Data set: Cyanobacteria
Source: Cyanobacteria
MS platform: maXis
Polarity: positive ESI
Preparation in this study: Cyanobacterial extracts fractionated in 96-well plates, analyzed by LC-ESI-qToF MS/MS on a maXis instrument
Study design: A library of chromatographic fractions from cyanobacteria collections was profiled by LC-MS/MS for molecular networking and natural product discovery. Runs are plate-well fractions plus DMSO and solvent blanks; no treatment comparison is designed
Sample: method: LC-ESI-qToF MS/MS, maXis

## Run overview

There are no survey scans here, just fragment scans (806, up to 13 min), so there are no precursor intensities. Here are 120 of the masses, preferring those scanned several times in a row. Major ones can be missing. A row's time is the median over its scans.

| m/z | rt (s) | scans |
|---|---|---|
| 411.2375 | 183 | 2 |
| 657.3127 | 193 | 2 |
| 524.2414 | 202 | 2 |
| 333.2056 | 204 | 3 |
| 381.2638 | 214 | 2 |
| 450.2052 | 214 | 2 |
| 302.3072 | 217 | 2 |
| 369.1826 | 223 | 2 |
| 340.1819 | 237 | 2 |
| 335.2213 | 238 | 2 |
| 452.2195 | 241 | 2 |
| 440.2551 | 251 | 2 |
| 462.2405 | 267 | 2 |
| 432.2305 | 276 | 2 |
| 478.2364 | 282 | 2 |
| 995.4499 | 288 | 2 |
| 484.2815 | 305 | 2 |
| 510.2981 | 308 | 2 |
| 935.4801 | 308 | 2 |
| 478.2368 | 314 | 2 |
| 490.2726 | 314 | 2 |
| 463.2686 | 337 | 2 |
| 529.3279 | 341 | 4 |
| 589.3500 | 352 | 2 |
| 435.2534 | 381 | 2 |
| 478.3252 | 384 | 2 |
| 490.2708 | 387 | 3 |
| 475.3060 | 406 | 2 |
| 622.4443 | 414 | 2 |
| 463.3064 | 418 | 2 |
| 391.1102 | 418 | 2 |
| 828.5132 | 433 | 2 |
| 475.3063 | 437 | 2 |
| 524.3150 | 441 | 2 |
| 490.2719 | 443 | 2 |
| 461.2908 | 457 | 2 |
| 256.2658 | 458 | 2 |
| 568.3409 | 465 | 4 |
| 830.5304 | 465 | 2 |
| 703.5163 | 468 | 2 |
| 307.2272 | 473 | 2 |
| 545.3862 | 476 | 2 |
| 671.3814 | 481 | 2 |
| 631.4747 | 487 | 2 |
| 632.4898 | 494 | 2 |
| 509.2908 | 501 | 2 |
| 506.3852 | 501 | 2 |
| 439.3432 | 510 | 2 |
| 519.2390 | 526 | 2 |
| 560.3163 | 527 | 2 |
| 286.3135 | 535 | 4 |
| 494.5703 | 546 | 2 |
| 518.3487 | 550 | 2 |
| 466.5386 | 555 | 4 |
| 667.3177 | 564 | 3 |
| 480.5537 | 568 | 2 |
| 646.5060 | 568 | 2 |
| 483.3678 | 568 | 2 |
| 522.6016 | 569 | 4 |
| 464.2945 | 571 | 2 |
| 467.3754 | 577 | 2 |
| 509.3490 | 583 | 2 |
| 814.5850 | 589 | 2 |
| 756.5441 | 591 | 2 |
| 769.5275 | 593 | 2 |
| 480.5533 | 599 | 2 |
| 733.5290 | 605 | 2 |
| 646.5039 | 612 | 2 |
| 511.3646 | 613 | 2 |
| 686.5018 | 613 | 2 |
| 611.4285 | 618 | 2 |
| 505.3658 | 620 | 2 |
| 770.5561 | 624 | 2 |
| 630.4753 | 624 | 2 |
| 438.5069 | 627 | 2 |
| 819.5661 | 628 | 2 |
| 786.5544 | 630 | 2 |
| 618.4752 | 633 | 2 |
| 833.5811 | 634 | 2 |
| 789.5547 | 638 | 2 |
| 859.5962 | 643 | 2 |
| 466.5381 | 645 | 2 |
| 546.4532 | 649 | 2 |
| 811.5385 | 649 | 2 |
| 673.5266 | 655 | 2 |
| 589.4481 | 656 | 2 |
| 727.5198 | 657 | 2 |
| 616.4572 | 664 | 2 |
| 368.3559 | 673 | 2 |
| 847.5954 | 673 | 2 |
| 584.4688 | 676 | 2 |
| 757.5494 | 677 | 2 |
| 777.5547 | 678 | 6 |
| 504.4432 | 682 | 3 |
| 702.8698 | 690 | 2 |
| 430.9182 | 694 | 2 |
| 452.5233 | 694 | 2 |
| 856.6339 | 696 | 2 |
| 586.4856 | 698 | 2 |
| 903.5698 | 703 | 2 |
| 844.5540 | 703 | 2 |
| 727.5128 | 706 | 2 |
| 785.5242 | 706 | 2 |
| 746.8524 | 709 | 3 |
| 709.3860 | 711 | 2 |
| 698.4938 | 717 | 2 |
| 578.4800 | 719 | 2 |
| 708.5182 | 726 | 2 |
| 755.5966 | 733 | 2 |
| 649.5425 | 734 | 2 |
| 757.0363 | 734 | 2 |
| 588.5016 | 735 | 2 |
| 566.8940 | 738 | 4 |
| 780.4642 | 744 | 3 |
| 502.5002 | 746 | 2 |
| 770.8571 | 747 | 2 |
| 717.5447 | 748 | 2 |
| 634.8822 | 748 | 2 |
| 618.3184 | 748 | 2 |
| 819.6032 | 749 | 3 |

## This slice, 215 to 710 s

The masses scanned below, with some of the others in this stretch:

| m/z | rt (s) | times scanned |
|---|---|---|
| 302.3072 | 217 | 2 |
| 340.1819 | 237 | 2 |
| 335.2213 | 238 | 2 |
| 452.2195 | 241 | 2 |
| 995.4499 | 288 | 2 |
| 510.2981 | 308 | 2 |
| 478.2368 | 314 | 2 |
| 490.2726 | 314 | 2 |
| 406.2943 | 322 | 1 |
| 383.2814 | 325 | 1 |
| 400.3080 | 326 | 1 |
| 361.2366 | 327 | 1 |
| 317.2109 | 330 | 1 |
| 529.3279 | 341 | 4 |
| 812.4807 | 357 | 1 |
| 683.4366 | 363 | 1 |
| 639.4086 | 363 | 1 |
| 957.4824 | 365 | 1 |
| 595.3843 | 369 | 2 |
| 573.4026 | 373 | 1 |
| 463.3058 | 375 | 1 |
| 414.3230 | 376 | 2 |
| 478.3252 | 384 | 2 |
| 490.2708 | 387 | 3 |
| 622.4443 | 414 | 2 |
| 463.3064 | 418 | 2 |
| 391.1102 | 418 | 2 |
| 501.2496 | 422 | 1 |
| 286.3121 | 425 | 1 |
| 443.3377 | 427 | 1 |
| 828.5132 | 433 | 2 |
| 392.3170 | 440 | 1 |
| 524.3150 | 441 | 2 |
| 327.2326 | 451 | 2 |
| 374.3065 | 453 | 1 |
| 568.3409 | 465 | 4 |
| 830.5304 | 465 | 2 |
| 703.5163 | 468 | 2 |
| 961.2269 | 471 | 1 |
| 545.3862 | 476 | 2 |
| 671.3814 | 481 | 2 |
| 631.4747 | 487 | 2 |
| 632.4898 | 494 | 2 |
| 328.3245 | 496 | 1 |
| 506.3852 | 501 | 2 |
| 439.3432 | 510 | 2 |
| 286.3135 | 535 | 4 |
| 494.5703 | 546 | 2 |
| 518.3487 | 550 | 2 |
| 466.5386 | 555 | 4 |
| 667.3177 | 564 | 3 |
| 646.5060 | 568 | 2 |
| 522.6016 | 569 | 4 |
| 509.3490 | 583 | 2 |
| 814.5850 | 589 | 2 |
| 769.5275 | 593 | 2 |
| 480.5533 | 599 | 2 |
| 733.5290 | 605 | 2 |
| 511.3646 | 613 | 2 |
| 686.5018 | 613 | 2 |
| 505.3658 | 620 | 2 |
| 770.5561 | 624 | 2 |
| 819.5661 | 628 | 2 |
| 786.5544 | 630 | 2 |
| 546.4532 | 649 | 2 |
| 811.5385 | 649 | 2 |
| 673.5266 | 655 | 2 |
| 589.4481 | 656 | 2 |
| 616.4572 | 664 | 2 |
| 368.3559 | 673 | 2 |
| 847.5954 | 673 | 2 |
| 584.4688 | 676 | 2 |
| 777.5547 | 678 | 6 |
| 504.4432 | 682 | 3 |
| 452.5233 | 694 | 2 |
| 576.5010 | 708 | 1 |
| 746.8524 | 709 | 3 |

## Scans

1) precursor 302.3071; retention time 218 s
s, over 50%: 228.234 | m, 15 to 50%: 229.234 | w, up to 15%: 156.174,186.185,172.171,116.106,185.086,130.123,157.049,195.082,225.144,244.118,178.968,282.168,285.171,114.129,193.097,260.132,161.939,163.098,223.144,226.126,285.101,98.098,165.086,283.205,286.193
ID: Tentative composition C18H40NO2+. Estimated probability 0.69.
Peak formulas, by exact mass:
- m/z 228.234 C14H30NO+ (C4H10O lost)
- m/z 186.185 C11H24NO+
- m/z 172.171 C10H22NO+
- m/z 156.174 C10H22N+
- m/z 130.123 C7H16NO+
- m/z 116.106 C6H14NO+
- m/z 114.129 C7H16N+
- m/z 98.098 C6H12N+

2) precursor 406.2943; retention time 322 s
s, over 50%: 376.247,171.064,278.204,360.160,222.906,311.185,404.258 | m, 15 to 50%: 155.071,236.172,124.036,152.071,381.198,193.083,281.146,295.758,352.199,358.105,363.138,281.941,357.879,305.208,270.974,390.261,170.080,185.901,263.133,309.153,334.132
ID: Tentative composition C24H40NO4+.

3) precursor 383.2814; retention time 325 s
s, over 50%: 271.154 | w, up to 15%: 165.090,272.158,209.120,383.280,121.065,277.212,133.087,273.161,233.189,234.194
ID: [M+H]+ of C22H38O5; best candidate, uncertain: Triton X-45(n=4), CC(C)(C)CC(C)(C)c1ccc(OCCOCCOCCOCCO)cc1. Estimated probability 0.66.
Peak formulas, by exact mass:
- m/z 383.280 C22H39O5+ (precursor)
- m/z 271.154 C14H23O5+
- m/z 233.189 C16H25O+
- m/z 165.090 C10H13O2+
- m/z 121.065 C8H9O+
Possible structures for C22H38O5 [M+H]+ (probability):
- 66% Triton X-45(n=4), CC(C)(C)CC(C)(C)c1ccc(OCCOCCOCCOCCO)cc1
- 4% CCCCCC(C)(C)c1ccc(OCCOCCOCCOCCO)cc1
- 30% something else

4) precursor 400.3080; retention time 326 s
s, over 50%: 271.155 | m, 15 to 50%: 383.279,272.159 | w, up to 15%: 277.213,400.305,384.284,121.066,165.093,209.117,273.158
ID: Elutes with scan 3, and together they fit one molecule, C22H38O5, as [M+H]+ there and [M+NH4]+ here. That would make the ion C22H42NO5+.
Peak formulas, by exact mass:
- m/z 400.305 C22H42NO5+ (precursor)
- m/z 383.279 C22H39O5+ (NH3 lost)
- m/z 271.155 C14H23O5+
- m/z 209.117 C12H17O3+
- m/z 165.093 C10H13O2+
- m/z 121.066 C8H9O+
Possible structures for C22H38O5 [M+NH4]+ (probability):
- 34% Unoprostone, CCCCCCCC(=O)CCC1C(O)CC(O)C1CC=CCCCC(=O)O
- 66% something else

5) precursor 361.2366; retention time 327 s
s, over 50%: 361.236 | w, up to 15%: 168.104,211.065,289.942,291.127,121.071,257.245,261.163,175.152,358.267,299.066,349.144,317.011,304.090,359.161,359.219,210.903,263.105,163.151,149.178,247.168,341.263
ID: Tentative composition C22H33O4+. This scan alone may not settle the call.

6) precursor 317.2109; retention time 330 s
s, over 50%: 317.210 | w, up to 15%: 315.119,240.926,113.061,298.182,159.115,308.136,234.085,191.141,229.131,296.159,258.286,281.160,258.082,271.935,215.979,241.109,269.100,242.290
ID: Tentative composition C20H29O3+. This scan alone may not settle the call.

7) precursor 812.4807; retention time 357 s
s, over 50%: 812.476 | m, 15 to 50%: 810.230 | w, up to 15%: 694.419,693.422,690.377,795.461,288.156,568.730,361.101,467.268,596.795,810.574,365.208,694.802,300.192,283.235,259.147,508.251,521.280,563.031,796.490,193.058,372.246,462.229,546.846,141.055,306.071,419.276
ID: C43H66N5O10+; most likely C43H65N5O10 as [M+H]+. No structure assigned. This scan alone may not settle the call. Estimated probability 0.74.
Peak formulas, by exact mass:
- m/z 812.476 C43H66N5O10+ (precursor)
- m/z 795.461 C43H63N4O10+ (NH3 lost)
- m/z 693.422 C39H57N4O7+
- m/z 288.156 C12H22N3O5+
- m/z 283.235 C16H31N2O2+
- m/z 193.058 C4H9N4O5+
- m/z 141.055 C7H9O3+

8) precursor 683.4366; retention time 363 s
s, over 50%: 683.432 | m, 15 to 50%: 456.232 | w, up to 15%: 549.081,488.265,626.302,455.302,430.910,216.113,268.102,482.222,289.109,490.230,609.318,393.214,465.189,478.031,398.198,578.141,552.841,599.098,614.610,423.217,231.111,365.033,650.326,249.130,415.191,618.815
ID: Tentative composition C35H64NaO11+. Another ion of the same compound would help confirm this.

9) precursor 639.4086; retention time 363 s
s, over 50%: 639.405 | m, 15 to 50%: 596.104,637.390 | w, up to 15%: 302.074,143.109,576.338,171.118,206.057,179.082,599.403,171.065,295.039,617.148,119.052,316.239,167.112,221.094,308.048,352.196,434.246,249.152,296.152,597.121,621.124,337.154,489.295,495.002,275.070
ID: Tentative composition C33H60NaO10+. Another ion of the same compound would help confirm this.

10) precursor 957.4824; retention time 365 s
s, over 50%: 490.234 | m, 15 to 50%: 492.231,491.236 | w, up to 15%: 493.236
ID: Tentative composition C50H76Cl2N2NaO10+. Another ion of the same compound would help confirm this. Estimated probability 0.70.

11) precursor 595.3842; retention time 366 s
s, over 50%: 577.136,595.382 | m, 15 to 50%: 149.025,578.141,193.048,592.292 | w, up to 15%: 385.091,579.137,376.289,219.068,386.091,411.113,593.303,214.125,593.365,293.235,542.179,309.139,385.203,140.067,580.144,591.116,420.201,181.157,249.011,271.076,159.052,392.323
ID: Tentative composition C31H56NaO9+. Another ion of the same compound would help confirm this. Some main peaks are unassigned, so the spectrum may be mixed.

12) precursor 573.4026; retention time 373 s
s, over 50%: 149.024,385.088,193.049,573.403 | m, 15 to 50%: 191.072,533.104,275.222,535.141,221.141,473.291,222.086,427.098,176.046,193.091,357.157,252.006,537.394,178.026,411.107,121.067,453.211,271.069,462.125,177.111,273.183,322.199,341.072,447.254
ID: Tentative composition C31H57O9+. Another ion of the same compound would help confirm this. Some main peaks are unassigned, so the spectrum may be mixed.

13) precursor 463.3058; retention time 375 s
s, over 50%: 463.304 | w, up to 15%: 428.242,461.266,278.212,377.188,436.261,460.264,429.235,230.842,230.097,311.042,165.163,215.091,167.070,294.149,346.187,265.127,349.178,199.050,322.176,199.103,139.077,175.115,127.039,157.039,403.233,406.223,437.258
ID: Tentative composition C25H44NaO6+. Another ion of the same compound would help confirm this.

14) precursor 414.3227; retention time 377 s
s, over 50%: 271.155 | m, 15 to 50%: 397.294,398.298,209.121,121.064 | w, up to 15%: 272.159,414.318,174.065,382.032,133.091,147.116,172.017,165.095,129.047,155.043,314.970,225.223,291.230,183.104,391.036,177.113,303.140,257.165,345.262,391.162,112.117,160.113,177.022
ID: C23H44NO5+; most likely C23H40O5 as [M+NH4]+. No structure assigned. This scan alone may not settle the call. Estimated probability 0.74.
Peak formulas, by exact mass:
- m/z 414.318 C23H44NO5+ (precursor)
- m/z 397.294 C23H41O5+ (NH3 lost)
- m/z 345.262 C19H37O5+ (C4H7N lost)
- m/z 271.155 C14H23O5+
- m/z 225.223 C15H29O+
- m/z 160.113 C11H14N+
- m/z 147.116 C11H15+
- m/z 121.064 C8H9O+
Possible structures for C23H40O5 [M+NH4]+ (probability):
- 30% CCCCCCC(C)(C)c1ccc(OCCOCCOCCOCCO)cc1
- 70% something else

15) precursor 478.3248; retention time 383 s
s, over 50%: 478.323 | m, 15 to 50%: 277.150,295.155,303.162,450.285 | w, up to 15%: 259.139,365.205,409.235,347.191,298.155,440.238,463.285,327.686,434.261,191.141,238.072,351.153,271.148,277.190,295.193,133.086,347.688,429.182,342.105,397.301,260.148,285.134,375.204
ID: Tentative composition C33H40N3+. This scan alone may not settle the call.

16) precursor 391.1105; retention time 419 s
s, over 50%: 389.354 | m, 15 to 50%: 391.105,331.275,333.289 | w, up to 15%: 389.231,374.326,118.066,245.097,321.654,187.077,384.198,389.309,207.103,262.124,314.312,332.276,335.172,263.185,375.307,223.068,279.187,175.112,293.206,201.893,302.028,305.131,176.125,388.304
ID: Tentative composition C21H21NaO4P+. Another ion of the same compound would help confirm this. Some main peaks are unassigned, so the spectrum may be mixed.

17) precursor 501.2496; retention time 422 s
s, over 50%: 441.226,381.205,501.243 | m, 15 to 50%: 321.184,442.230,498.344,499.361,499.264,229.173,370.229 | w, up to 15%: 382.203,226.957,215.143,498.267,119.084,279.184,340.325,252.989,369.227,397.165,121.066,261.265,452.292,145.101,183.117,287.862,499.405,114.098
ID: Tentative composition C26H38NaO8+. This scan alone may not settle the call. Estimated probability 0.73.
Peak formulas, by exact mass:
- m/z 501.243 C26H38NaO8+ (precursor)
- m/z 321.184 C20H26NaO2+
- m/z 183.117 C14H15+
- m/z 145.101 C11H13+
- m/z 121.066 C8H9O+

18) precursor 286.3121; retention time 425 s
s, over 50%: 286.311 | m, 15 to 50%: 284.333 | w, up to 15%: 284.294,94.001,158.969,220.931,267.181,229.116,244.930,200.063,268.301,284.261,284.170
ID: Composition C18H40NO+; not identified further. This scan alone may not settle the call.

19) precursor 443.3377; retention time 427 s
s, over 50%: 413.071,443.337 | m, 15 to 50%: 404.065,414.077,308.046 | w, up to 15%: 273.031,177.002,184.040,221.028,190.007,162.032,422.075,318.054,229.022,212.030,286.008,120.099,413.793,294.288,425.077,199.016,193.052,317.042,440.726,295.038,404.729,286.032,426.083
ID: Tentative composition C23H48NaO6+. Another ion of the same compound would help confirm this. Some main peaks are unassigned, so the spectrum may be mixed.

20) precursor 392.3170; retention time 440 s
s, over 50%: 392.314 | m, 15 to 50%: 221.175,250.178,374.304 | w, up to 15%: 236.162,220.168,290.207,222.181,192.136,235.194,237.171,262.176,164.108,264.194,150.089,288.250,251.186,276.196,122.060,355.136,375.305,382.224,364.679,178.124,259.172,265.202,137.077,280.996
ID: Tentative composition C24H42NO3+. This scan alone may not settle the call. Estimated probability 0.72.
Peak formulas, by exact mass:
- m/z 392.314 C24H42NO3+ (precursor)
- m/z 374.304 C24H40NO2+ (H2O lost)
- m/z 288.250 C16H34NO3+
- m/z 276.196 C17H26NO2+
- m/z 264.194 C16H26NO2+
- m/z 250.178 C15H24NO2+
- m/z 236.162 C14H22NO2+
- m/z 220.168 C14H22NO+
- m/z 192.136 C12H18NO+
- m/z 178.124 C11H16NO+
- m/z 164.108 C10H14NO+
- m/z 122.060 C7H8NO+

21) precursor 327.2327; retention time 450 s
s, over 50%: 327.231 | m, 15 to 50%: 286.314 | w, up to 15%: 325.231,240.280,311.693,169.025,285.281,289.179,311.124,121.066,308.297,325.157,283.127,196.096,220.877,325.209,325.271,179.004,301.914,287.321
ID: Tentative composition C22H31O2+. This scan alone may not settle the call.

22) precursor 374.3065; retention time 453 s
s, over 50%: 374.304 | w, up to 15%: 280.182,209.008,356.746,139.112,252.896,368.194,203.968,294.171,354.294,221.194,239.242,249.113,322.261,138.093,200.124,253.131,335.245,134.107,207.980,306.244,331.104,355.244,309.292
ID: Tentative composition C24H40NO2+. This scan alone may not settle the call.

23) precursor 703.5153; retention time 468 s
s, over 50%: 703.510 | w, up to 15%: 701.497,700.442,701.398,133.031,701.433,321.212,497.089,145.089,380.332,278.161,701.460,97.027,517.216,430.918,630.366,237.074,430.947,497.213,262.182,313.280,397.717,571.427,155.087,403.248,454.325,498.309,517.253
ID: Tentative composition C40H72NaO8+. Another ion of the same compound would help confirm this.

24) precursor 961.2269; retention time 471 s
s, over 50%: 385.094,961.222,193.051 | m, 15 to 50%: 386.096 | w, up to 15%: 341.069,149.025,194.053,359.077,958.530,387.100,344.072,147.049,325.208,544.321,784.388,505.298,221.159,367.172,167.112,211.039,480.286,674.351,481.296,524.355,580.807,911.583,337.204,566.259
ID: Tentative composition C50H41O20+. Estimated probability 0.58.
Peak formulas, by exact mass:
- m/z 961.222 C50H41O20+ (precursor)
- m/z 359.077 C18H15O8+
- m/z 211.039 C13H7O3+
- m/z 193.051 C10H9O4+
Possible structures for C50H40O20 [M+H]+ (probability):
- 48% O=C1OCCOC(=O)c2ccc(cc2)C(=O)OCCOC(=O)c2ccc(cc2)C(=O)OCCOC(=O)c2ccc(cc2)C(=O)OCCOC(=O)c2ccc(cc2)C(=O)OCCOC(=O)c2ccc1cc2
- 52% something else

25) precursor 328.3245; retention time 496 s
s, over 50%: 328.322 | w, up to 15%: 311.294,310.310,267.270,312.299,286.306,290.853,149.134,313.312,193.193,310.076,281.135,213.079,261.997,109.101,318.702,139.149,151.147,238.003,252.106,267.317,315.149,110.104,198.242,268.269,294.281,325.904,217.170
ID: Tentatively NAE 18:0, CCCCCCCCCCCCCCCCCC(=O)NCCO or a related isomer (C20H41NO2, [M+H]+). Estimated probability 0.55.
Peak formulas, by exact mass:
- m/z 328.322 C20H42NO2+ (precursor)
- m/z 311.294 C20H39O2+ (NH3 lost)
- m/z 310.310 C20H40NO+ (H2O lost)
- m/z 294.281 C19H36NO+
- m/z 267.270 C18H35O+ (C2H7NO lost)
- m/z 151.147 C11H19+
- m/z 149.134 C11H17+
- m/z 139.149 C10H19+
- m/z 109.101 C8H13+
Possible structures for C20H41NO2 [M+H]+ (probability):
- 24% NAE 18:0, CCCCCCCCCCCCCCCCCC(=O)NCCO
- 3% N-(3-hydroxypropyl)heptadecanamide, CCCCCCCCCCCCCCCCC(=O)NCCCO
- 73% something else

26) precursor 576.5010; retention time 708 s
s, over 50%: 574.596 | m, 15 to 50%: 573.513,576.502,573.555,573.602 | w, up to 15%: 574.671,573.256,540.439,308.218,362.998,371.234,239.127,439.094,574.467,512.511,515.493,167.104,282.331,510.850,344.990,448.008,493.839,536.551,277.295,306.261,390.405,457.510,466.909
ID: Tentative composition C34H67NNaO4+. Another ion of the same compound would help confirm this.

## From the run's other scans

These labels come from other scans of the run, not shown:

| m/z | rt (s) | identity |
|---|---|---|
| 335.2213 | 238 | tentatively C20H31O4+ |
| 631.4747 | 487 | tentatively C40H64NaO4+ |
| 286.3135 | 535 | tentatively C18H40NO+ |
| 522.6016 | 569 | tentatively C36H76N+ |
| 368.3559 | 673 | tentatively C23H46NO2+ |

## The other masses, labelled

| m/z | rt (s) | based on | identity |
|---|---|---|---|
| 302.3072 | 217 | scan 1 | tentatively C18H40NO2+ |
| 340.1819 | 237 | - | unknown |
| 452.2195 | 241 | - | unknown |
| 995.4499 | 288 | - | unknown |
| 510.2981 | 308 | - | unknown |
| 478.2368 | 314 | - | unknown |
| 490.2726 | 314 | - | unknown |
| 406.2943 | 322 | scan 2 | tentatively C24H40NO4+ |
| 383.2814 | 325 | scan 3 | tentatively Triton X-45(n=4), C22H38O5 [M+H]+, usually a lab contaminant |
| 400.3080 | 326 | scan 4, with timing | probably [M+NH4]+ of the molecule that gives 383.2814 (tentatively Triton X-45(n=4)), usually a lab contaminant |
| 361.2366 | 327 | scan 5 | tentatively C22H33O4+ |
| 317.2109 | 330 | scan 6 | tentatively C20H29O3+ |
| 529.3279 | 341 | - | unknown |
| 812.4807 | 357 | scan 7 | probably C43H65N5O10 [M+H]+ |
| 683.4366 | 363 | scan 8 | tentatively C35H64NaO11+ |
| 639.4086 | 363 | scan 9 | tentatively C33H60NaO10+ |
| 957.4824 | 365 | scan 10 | tentatively C50H76Cl2N2NaO10+ |
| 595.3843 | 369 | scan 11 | tentatively C31H56NaO9+ (the spectrum may be mixed) |
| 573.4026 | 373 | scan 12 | tentatively C31H57O9+ (the spectrum may be mixed) |
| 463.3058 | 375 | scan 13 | tentatively C25H44NaO6+ |
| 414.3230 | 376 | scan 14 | probably C23H40O5 [M+NH4]+ |
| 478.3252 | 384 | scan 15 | tentatively C33H40N3+ |
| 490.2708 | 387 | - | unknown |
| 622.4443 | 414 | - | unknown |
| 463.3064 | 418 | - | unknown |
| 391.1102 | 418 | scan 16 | tentatively C21H21NaO4P+ (the spectrum may be mixed) |
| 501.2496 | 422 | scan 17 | tentatively C26H38NaO8+ |
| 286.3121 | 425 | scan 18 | probably C18H40NO+ |
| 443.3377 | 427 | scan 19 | tentatively C23H48NaO6+ (the spectrum may be mixed) |
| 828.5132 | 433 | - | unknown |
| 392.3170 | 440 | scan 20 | tentatively C24H42NO3+ |
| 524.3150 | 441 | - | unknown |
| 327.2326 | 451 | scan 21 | tentatively C22H31O2+ |
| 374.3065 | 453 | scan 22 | tentatively C24H40NO2+ |
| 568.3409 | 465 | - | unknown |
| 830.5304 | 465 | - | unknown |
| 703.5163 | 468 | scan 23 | tentatively C40H72NaO8+ |
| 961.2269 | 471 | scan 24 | tentatively C50H41O20+ |
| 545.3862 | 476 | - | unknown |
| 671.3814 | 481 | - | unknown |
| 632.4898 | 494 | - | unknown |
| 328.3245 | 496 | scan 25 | tentatively NAE 18:0 or an isomer, C20H41NO2 [M+H]+ |
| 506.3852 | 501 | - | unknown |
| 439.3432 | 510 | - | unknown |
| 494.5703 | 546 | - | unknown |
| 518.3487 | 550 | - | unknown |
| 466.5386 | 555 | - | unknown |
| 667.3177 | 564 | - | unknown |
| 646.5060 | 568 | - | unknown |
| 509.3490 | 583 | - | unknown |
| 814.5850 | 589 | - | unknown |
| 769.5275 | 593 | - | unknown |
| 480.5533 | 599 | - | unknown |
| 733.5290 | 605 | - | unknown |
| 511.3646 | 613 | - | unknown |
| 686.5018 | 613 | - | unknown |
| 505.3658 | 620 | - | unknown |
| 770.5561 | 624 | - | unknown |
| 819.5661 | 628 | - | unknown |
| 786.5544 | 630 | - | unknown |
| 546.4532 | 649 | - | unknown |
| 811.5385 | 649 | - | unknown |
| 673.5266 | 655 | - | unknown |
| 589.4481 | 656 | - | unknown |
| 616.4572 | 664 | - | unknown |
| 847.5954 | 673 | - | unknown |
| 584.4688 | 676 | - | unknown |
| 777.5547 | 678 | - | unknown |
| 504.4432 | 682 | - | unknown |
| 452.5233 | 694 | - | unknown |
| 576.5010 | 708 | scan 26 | tentatively C34H67NNaO4+ |
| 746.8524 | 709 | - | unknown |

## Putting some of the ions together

- At 325 s, 2 masses probably come from one molecule, tentatively Triton X-45(n=4) (C22H38O5), usually a lab contaminant: 383.2814 [M+H]+ and 400.3080 [M+NH4]+.